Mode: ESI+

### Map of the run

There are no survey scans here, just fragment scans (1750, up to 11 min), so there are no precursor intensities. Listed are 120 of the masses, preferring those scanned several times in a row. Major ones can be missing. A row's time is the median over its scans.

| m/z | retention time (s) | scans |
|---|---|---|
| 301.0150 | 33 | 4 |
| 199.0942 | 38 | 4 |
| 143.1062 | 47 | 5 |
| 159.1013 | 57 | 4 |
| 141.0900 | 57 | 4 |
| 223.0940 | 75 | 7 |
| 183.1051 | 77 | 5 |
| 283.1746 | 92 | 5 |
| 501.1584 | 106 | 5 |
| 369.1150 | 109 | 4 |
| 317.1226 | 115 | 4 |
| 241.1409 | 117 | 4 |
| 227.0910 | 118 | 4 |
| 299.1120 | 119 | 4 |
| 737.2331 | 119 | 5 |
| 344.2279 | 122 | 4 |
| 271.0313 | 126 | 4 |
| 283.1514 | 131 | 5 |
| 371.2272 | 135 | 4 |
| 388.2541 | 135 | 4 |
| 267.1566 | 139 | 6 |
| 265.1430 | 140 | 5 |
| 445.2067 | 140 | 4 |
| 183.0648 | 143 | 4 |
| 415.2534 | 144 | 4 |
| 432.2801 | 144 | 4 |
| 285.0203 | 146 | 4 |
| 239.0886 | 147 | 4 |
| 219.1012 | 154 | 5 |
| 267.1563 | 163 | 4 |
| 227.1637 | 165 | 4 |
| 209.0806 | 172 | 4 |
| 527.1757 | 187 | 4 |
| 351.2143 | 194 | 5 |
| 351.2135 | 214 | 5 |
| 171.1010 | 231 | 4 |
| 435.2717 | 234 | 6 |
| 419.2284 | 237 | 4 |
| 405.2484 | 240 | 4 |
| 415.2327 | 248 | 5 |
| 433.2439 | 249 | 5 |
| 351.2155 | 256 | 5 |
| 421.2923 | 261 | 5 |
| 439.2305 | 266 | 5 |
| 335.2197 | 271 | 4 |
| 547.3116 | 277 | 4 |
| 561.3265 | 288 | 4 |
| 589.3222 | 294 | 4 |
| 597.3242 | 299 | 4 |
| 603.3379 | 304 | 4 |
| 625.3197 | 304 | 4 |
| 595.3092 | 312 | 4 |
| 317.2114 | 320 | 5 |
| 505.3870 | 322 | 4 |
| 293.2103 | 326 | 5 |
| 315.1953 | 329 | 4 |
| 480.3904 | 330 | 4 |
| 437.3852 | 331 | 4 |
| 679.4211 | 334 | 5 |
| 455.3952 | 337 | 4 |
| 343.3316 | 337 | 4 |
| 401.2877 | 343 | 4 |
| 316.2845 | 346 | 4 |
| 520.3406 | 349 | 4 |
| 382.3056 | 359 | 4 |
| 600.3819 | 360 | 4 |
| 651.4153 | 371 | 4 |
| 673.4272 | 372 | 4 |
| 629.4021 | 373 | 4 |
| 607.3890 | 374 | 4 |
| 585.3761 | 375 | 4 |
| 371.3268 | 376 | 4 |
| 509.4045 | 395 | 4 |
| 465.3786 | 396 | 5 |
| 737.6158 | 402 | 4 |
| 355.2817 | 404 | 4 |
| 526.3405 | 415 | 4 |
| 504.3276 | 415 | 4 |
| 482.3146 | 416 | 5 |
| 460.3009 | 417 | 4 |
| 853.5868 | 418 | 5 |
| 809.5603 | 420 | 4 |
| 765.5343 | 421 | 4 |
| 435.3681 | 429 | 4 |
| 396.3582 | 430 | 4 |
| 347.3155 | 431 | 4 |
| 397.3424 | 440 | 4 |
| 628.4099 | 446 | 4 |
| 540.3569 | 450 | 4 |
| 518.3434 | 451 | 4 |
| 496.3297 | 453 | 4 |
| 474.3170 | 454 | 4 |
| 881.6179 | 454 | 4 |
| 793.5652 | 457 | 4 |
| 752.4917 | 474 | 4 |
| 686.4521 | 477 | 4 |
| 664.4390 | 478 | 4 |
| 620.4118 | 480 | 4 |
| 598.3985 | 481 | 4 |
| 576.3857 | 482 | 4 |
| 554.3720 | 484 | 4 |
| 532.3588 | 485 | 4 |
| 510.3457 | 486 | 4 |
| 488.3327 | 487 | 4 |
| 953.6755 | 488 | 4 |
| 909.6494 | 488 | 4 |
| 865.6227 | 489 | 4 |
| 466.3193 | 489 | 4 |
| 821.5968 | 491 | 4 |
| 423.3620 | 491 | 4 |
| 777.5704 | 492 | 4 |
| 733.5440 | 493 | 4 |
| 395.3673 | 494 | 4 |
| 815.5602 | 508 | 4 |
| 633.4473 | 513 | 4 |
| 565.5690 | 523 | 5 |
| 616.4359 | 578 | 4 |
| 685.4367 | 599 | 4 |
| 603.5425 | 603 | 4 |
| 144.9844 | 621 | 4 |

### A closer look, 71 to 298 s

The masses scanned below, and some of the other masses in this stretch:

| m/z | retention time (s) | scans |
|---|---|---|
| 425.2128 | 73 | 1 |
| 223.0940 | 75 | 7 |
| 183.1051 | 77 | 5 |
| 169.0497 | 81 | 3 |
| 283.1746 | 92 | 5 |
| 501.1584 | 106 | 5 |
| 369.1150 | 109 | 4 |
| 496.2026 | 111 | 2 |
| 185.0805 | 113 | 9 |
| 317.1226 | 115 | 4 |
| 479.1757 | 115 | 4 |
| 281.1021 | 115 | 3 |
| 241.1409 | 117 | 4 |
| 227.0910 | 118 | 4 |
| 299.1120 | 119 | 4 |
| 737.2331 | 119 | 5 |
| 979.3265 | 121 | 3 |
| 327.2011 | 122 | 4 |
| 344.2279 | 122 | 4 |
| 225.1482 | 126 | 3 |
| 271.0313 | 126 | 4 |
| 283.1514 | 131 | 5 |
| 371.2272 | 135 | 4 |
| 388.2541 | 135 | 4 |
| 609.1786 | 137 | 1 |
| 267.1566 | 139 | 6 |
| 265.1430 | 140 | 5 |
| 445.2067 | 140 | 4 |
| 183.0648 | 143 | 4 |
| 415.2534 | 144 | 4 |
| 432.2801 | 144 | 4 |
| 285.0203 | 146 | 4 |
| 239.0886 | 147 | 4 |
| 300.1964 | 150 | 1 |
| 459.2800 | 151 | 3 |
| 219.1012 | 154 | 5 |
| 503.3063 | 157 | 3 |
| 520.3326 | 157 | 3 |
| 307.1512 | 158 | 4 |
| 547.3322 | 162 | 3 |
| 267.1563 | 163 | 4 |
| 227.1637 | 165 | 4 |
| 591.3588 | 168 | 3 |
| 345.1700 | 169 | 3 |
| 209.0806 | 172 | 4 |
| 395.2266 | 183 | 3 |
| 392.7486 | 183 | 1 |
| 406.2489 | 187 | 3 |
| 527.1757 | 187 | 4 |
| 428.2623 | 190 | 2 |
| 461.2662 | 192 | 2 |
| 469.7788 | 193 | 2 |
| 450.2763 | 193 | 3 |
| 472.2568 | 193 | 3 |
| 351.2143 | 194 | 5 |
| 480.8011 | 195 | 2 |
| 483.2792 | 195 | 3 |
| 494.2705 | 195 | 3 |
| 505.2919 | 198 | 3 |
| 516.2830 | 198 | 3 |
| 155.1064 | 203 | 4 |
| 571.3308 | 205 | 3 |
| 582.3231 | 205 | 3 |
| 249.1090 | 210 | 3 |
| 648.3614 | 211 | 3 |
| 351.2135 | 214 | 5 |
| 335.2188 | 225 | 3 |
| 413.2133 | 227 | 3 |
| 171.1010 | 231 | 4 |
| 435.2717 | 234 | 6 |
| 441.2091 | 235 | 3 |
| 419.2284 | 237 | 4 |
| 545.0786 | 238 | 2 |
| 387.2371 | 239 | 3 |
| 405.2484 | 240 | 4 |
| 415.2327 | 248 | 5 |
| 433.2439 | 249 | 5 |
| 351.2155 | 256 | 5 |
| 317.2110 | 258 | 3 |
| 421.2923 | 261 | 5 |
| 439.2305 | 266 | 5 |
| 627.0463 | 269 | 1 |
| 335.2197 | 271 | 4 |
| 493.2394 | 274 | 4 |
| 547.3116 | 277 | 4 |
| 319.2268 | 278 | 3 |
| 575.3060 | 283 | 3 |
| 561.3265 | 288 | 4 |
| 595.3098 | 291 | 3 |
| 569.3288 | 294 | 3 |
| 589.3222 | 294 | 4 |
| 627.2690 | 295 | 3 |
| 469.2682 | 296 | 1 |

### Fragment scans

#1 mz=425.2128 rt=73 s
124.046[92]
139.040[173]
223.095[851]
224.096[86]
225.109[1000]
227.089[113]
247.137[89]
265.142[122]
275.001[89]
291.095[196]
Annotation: Ion formula probably C20H34NaO8+. This scan alone may not settle the call.
Peak formulas, by exact mass: 223.095 C12H15O4+ | 225.109 C10H18NaO4+ | 227.089 C9H16NaO5+ | 265.142 C15H21O4+

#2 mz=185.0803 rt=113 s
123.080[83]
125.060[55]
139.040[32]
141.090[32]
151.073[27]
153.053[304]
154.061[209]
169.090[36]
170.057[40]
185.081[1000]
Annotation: Likely formula C9H12O4 ([M+H]+, ion C9H13O4+). This scan alone may not settle the call.
Peak formulas, by exact mass: 123.080 C8H11O+ (loss of CH2O3) | 125.060 C7H9O2+ (loss of C2H4O2) | 141.090 C8H13O2+ (loss of CO2) | 154.061 C8H10O3+• | 170.057 C8H10O4+• | 185.081 precursor
Ranked candidates for C9H12O4 [M+H]+: 3,4,5-Trimethoxyphenol, COc1cc(O)cc(OC)c1OC: 32% | 2,4,5-trimethoxyphenol, COc1cc(OC)c(OC)cc1O: 8% | 2,3,5-trimethoxyphenol, COc1cc(O)c(OC)c(OC)c1: 4% | other: 56%

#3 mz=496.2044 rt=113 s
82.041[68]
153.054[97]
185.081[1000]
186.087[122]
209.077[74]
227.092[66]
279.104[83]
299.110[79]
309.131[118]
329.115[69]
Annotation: Ion formula probably C20H34NO13+.
Peak formulas, by exact mass: 153.054 C8H9O3+ | 185.081 C9H13O4+ | 227.092 C11H15O5+

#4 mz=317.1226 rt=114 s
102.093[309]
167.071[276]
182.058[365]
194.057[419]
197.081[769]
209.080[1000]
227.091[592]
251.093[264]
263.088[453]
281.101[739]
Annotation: The ion is C14H21O8+. This scan alone may not settle the call.
Peak formulas, by exact mass: 194.057 C10H10O4+• | 197.081 C10H13O4+ | 209.080 C11H13O4+ | 227.091 C11H15O5+ (loss of C3H6O3) | 281.101 C14H17O6+ (loss of 2 H2O)

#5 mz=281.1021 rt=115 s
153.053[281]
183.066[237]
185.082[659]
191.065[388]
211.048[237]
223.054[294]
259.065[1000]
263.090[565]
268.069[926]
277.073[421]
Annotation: Ion formula probably C14H17O6+. This scan alone may not settle the call. Some main peaks are unassigned, so the spectrum may be mixed.

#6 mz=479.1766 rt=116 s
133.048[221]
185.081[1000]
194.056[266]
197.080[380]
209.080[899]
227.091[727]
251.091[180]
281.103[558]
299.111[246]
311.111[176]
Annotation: Tentative: Kelampayoside A (C20H30O13, [M+H]+), COc1cc(OC2OC(COC3OCC(O)(CO)C3O)C(O)C(O)C2O)cc(OC)c1OC, or a close isomer. Could also be 2-[(3,4,5-trihydroxyoxan-2-yl)oxymethyl]-6-(3,4,5-trimethoxyphenoxy)oxane-3,4,5-triol (COc1cc(OC2OC(COC3OCC(O)C(O)C3O)C(O)C(O)C2O)cc(OC)c1OC).
Peak formulas, by exact mass: 133.048 C5H9O4+ | 185.081 C9H13O4+ | 194.056 C10H10O4+• | 197.080 C10H13O4+ | 209.080 C11H13O4+ | 227.091 C11H15O5+ | 251.091 C13H15O5+ | 299.111 C14H19O7+ | 311.111 C15H19O7+

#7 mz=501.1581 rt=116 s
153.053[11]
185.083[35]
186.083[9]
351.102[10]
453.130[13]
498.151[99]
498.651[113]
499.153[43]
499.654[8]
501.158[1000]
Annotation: The ion is C20H30NaO13+. Another ion of the same compound would help confirm this.

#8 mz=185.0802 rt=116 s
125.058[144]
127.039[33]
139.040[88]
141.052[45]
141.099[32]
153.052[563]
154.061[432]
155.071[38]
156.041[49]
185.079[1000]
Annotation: The ion is C9H13O4+. This scan alone may not settle the call.

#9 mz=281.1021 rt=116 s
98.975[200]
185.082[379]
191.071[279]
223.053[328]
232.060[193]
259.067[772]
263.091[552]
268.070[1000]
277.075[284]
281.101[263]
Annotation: Ion formula probably C14H17O6+. This scan alone may not settle the call. Some main peaks are unassigned, so the spectrum may be mixed.

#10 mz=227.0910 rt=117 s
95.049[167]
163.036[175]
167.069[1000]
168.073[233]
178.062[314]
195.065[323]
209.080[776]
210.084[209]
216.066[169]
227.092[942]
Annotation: The ion is C11H15O5+. This scan alone may not settle the call.

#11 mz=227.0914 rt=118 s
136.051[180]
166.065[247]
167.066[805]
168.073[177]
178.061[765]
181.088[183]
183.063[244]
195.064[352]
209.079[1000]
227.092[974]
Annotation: Ion formula probably C11H15O5+. Some main peaks are unassigned, so the spectrum may be mixed.

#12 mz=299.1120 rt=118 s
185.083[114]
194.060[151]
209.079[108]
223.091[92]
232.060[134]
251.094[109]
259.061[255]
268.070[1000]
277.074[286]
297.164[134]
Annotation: Ion formula probably C14H19O7+. Another ion of the same compound would help confirm this. Some main peaks are unassigned, so the spectrum may be mixed.

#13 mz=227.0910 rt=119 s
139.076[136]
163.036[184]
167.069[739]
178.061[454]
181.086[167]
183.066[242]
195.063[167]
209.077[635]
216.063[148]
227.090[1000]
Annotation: The ion is C11H15O5+.

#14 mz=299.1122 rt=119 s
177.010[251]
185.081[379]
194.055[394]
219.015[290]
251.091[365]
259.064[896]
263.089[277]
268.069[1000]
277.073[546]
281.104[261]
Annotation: Ion formula probably C14H19O7+. Another ion of the same compound would help confirm this. Some main peaks are unassigned, so the spectrum may be mixed.

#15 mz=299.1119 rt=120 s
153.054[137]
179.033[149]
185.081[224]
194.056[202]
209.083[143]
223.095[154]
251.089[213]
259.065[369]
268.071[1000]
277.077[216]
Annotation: The ion is C14H19O7+. Another ion of the same compound would help confirm this. Some main peaks are unassigned, so the spectrum may be mixed.

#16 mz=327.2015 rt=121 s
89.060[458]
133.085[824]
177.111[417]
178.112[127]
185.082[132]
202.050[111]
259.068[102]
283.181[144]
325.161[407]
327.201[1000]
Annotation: Tentatively heptaethylene glycol, OCCOCCOCCOCCOCCOCCOCCO (C14H30O8, [M+H]+). Class: Organooxygen compounds.
Peak formulas, by exact mass: 89.060 C4H9O2+ | 133.085 C6H13O3+ | 177.111 C8H17O4+ | 327.201 precursor
Ranked candidates for C14H30O8 [M+H]+: heptaethylene glycol, OCCOCCOCCOCCOCCOCCOCCO: 58% | other: 42%

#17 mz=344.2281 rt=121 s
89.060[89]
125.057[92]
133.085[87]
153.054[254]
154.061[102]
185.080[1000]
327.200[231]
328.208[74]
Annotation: Elutes with scan 16, and the two masses fit one molecule, C14H30O8, as [M+H]+ there and [M+NH4]+ here. Tentatively heptaethylene glycol, OCCOCCOCCOCCOCCOCCOCCO (C14H30O8, [M+NH4]+). This scan alone may not settle the call.
Peak formulas, by exact mass: 89.060 C4H9O2+ | 133.085 C6H13O3+ | 153.054 C8H9O3+ | 185.080 C9H13O4+ | 327.200 C14H31O8+ (loss of NH3)
Ranked candidates for C14H30O8 [M+NH4]+: heptaethylene glycol, OCCOCCOCCOCCOCCOCCOCCO: 54% | other: 46%

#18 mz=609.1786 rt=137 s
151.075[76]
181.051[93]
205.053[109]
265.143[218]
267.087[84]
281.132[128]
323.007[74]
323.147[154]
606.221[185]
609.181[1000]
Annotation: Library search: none. No formula scored well. Low-mass fragments fit 151.075 C9H11O2+.

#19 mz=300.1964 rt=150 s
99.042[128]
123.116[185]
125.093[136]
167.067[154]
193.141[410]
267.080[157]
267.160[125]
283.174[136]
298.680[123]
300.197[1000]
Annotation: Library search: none. No formula scored well. Low-mass fragments fit 123.116 C9H15+.

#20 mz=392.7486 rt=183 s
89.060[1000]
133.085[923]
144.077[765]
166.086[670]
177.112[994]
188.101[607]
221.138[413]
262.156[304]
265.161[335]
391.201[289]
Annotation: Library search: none. No formula scored well. Low-mass fragments fit 144.077 C5H10N3O2+, 89.060 C4H9O2+. Commonly read as 89.060 (polyethylene glycol unit), though other structures fit.

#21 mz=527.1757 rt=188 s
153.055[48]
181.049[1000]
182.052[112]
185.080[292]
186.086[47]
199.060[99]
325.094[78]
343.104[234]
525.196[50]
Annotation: Tentatively COc1cc(C(=O)OCC2OC(Oc3cc(OC)c(OC)c(OC)c3)C(O)C(O)C2O)cc(OC)c1O or a related isomer (C24H30O13, [M+H]+). Class: Tannins.
Peak formulas, by exact mass: 153.055 C8H9O3+ | 181.049 C9H9O4+ | 185.080 C9H13O4+ | 199.060 C9H11O5+
Ranked candidates for C24H30O13 [M+H]+: COc1cc(C(=O)OCC2OC(Oc3cc(OC)c(OC)c(OC)c3)C(O)C(O)C2O)cc(OC)c1O: 12% | COc1cc(OC)c(OC2OC(COC(=O)c3cc(OC)c(O)c(OC)c3)C(O)C(O)C2O)c(OC)c1 (in silico): 4% | other: 84%

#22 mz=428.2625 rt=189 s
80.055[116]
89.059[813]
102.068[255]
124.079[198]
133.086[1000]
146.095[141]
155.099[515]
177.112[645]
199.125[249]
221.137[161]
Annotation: Ion formula probably C22H38NO7+. This scan alone may not settle the call.
Peak formulas, by exact mass: 89.059 C4H9O2+ | 133.086 C6H13O3+ | 177.112 C8H17O4+ | 221.137 C10H21O5+

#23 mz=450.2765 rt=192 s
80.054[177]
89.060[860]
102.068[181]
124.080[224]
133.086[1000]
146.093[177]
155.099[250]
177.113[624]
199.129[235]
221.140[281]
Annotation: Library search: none. No formula scored well. Low-mass fragments fit 133.086 C6H13O3+, 89.060 C4H9O2+. Commonly read as 133.086 (polyethylene glycol unit), 89.060 (polyethylene glycol unit), though other structures fit.

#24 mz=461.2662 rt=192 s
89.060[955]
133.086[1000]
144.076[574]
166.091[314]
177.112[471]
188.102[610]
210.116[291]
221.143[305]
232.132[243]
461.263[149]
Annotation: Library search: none. No formula scored well. Low-mass fragments fit 144.076 C5H10N3O2+, 133.086 C6H13O3+, 89.060 C4H9O2+. Commonly read as 133.086 (polyethylene glycol unit), 89.060 (polyethylene glycol unit), though other structures fit.

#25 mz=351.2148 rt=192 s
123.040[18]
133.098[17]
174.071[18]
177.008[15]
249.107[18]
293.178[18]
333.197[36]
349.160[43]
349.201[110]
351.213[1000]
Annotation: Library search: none. No formula scored well.

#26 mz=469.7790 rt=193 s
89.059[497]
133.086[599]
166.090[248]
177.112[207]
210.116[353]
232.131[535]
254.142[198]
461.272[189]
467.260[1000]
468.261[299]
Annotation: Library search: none. No formula scored well. Low-mass fragments fit 133.086 C6H13O3+. Commonly read as 133.086 (polyethylene glycol unit), though other structures fit.

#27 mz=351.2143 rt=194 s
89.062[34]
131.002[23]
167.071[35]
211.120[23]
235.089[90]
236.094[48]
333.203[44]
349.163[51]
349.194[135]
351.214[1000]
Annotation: Ion formula probably C18H32NaO5+. The call may need more than this one scan.

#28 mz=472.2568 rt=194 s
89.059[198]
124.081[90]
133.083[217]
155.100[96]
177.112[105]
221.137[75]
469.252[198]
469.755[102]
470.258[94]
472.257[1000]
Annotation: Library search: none. No formula scored well. Low-mass fragments fit 89.059 C4H9O2+. Commonly read as 89.059 (polyethylene glycol unit), though other structures fit.

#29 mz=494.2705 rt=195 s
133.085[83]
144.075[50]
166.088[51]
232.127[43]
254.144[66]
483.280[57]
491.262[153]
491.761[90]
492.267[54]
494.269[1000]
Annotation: Ion formula probably C24H41NNaO8+. Another ion of the same compound would help confirm this.

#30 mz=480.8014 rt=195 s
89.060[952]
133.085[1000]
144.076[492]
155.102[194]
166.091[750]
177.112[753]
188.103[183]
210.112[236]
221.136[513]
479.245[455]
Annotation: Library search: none. No formula scored well. Low-mass fragments fit 144.076 C5H10N3O2+, 89.060 C4H9O2+. Commonly read as 89.060 (polyethylene glycol unit), though other structures fit.

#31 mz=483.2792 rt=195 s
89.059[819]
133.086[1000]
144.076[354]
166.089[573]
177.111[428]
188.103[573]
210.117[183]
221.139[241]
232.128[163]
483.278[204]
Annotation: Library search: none. No formula scored well. Low-mass fragments fit 144.076 C5H10N3O2+, 133.086 C6H13O3+, 89.059 C4H9O2+. Commonly read as 133.086 (polyethylene glycol unit), 89.059 (polyethylene glycol unit), though other structures fit.

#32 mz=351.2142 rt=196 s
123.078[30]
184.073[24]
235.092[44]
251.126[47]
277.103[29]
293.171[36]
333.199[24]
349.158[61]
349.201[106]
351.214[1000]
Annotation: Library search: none. No formula scored well.

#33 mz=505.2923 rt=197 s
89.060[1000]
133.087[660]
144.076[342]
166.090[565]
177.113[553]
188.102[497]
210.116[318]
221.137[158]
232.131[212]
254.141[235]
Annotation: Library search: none. No formula scored well. Low-mass fragments fit 144.076 C5H10N3O2+, 89.060 C4H9O2+. Commonly read as 89.060 (polyethylene glycol unit), though other structures fit.

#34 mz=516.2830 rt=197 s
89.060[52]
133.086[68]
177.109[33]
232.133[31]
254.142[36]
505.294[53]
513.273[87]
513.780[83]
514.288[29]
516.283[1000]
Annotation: Ion formula probably C22H46NO10S+. This scan alone may not settle the call.

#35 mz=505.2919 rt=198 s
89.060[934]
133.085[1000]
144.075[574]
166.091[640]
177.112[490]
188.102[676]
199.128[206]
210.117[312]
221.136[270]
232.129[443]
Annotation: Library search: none. No formula scored well. Low-mass fragments fit 89.060 C4H9O2+. Commonly read as 89.060 (polyethylene glycol unit), though other structures fit.

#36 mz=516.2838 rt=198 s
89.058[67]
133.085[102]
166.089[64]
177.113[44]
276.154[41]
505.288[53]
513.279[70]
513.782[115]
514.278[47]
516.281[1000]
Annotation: Ion formula probably C22H46NO10S+. This scan alone may not settle the call.

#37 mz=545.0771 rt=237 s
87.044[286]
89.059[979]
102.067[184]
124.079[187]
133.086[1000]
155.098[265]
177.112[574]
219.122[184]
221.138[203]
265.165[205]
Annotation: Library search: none. No formula scored well. Low-mass fragments fit 133.086 C6H13O3+, 89.059 C4H9O2+, 87.044 C4H7O2+. Commonly read as 133.086 (polyethylene glycol unit), 89.059 (polyethylene glycol unit), though other structures fit.

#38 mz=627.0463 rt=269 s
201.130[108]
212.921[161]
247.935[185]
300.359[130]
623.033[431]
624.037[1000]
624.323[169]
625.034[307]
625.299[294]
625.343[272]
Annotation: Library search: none. No formula scored well.

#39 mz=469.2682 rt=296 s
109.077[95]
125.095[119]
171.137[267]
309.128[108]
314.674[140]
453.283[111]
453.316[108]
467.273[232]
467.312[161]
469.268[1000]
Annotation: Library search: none. No formula scored well.

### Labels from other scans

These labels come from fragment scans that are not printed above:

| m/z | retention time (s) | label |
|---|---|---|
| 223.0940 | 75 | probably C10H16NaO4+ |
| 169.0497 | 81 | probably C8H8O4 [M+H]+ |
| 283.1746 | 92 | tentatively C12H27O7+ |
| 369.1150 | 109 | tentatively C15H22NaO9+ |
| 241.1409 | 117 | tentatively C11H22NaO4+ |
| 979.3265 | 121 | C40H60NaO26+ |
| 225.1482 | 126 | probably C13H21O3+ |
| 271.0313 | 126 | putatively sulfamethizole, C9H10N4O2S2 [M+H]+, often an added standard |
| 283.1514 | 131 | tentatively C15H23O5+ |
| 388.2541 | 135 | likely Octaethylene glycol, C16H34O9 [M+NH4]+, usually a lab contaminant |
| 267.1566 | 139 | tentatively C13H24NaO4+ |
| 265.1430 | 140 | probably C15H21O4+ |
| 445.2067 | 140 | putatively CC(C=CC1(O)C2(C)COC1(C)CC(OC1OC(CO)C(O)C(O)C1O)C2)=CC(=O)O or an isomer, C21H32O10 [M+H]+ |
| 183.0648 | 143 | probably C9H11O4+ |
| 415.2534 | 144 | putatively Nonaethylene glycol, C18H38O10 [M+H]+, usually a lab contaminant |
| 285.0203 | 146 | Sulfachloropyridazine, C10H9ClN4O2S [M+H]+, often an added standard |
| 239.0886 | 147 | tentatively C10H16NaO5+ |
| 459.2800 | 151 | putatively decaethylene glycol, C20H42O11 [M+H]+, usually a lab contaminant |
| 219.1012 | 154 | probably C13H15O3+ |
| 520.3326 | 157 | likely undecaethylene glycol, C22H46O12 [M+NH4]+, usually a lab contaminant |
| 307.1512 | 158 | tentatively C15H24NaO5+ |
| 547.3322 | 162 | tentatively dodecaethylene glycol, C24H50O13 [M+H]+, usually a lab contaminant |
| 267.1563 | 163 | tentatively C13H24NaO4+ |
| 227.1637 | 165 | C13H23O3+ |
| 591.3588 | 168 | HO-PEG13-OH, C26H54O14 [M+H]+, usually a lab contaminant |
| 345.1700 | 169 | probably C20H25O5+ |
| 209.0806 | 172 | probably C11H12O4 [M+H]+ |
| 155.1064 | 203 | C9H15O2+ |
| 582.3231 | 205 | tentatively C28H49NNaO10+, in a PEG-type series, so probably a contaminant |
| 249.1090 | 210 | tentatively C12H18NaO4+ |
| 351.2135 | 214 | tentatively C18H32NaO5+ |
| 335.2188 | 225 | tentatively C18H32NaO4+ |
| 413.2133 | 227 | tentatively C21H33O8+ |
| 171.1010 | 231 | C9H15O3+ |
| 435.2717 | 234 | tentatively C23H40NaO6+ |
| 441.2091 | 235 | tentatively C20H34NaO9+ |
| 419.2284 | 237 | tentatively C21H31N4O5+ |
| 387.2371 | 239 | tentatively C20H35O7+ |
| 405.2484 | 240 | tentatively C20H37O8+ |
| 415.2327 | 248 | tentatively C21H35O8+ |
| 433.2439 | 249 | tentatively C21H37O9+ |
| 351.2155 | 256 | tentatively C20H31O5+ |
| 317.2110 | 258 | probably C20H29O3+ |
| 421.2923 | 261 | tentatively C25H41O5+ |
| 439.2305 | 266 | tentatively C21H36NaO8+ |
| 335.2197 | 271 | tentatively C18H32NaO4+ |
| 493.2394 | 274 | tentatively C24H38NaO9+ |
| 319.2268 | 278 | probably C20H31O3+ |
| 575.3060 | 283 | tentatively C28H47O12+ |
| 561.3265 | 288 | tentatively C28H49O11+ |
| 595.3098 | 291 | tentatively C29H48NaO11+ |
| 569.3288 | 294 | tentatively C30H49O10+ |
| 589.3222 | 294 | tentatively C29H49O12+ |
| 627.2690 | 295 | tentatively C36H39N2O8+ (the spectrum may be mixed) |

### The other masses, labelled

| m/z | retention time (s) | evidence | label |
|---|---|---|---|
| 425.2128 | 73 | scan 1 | tentatively C20H34NaO8+ |
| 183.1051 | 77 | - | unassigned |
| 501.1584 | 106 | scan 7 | probably C20H30NaO13+ |
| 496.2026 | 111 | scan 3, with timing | probably [M+NH4]+ of the molecule that gives 479.1757 (tentatively Kelampayoside A or an isomer) |
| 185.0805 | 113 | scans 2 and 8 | probably C9H12O4 [M+H]+ |
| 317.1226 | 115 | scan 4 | probably C14H21O8+ |
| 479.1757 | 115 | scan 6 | tentatively Kelampayoside A or an isomer, C20H30O13 [M+H]+ |
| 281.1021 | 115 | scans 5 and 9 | tentatively C14H17O6+ (the spectrum may be mixed) |
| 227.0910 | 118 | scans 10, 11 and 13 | probably C11H15O5+ |
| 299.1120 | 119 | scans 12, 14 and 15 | tentatively C14H19O7+ (the spectrum may be mixed) |
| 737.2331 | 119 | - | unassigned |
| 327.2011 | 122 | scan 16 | tentatively heptaethylene glycol, C14H30O8 [M+H]+, usually a lab contaminant |
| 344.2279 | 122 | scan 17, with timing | probably [M+NH4]+ of the molecule that gives 327.2011 (tentatively heptaethylene glycol), usually a lab contaminant |
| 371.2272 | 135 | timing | probably [M+H]+ of the molecule that gives 388.2541 (likely Octaethylene glycol), usually a lab contaminant |
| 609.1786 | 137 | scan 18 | unassigned |
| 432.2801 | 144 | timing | probably [M+NH4]+ of the molecule that gives 415.2534 (putatively Nonaethylene glycol), usually a lab contaminant |
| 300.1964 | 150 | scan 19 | unassigned |
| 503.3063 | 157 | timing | probably [M+H]+ of the molecule that gives 520.3326 (likely undecaethylene glycol), usually a lab contaminant |
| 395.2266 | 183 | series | likely an ethoxylated polymer, one of a series 44.026 Da apart in neutral mass |
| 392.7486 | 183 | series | likely an ethoxylated polymer, one of a series 44.026 Da apart in neutral mass |
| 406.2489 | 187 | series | likely an ethoxylated polymer, one of a series 44.026 Da apart in neutral mass |
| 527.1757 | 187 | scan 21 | tentatively COc1cc(C(=O)OCC2OC(Oc3cc(OC)c(OC)c(OC)c3)C(O)C(O)C2O)cc(OC)c1O or an isomer, C24H30O13 [M+H]+ |
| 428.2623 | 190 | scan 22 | tentatively C22H38NO7+, in a PEG-type series, so probably a contaminant |
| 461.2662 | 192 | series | likely an ethoxylated polymer, one of a series 44.026 Da apart in neutral mass |
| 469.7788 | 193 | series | likely an ethoxylated polymer, one of a series 44.026 Da apart in neutral mass |
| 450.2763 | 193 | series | likely an ethoxylated polymer, one of a series 44.026 Da apart in neutral mass |
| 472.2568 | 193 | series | likely an ethoxylated polymer, one of a series 44.026 Da apart in neutral mass |
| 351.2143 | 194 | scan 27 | tentatively C18H32NaO5+ |
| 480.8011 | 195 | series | likely an ethoxylated polymer, one of a series 44.026 Da apart in neutral mass |
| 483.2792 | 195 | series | likely an ethoxylated polymer, one of a series 44.026 Da apart in neutral mass |
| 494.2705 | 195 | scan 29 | tentatively C24H41NNaO8+, in a PEG-type series, so probably a contaminant |
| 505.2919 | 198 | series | likely an ethoxylated polymer, one of a series 44.026 Da apart in neutral mass |
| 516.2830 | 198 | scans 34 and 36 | tentatively C22H46NO10S+, in a PEG-type series, so probably a contaminant |
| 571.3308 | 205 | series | likely an ethoxylated polymer, one of a series 44.026 Da apart in neutral mass |
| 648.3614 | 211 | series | likely an ethoxylated polymer, one of a series 44.026 Da apart in neutral mass |
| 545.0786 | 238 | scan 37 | unassigned |
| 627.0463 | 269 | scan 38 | unassigned |
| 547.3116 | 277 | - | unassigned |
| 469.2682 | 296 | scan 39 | unassigned |

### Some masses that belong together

- At 115 s, 2 masses probably come from one molecule, tentatively Kelampayoside A or an isomer (C20H30O13): 479.1757 [M+H]+ and 496.2026 [M+NH4]+.
- At 122 s, 2 masses probably come from one molecule, tentatively heptaethylene glycol (C14H30O8), usually a lab contaminant: 327.2011 [M+H]+ and 344.2279 [M+NH4]+.
- At 135 s, 2 masses probably come from one molecule, likely Octaethylene glycol (C16H34O9), usually a lab contaminant: 388.2541 [M+NH4]+ and 371.2272 [M+H]+.
- At 144 s, 2 masses probably come from one molecule, putatively Nonaethylene glycol (C18H38O10), usually a lab contaminant: 415.2534 [M+H]+ and 432.2801 [M+NH4]+.
- At 157 s, 2 masses probably come from one molecule, likely undecaethylene glycol (C22H46O12), usually a lab contaminant: 520.3326 [M+NH4]+ and 503.3063 [M+H]+.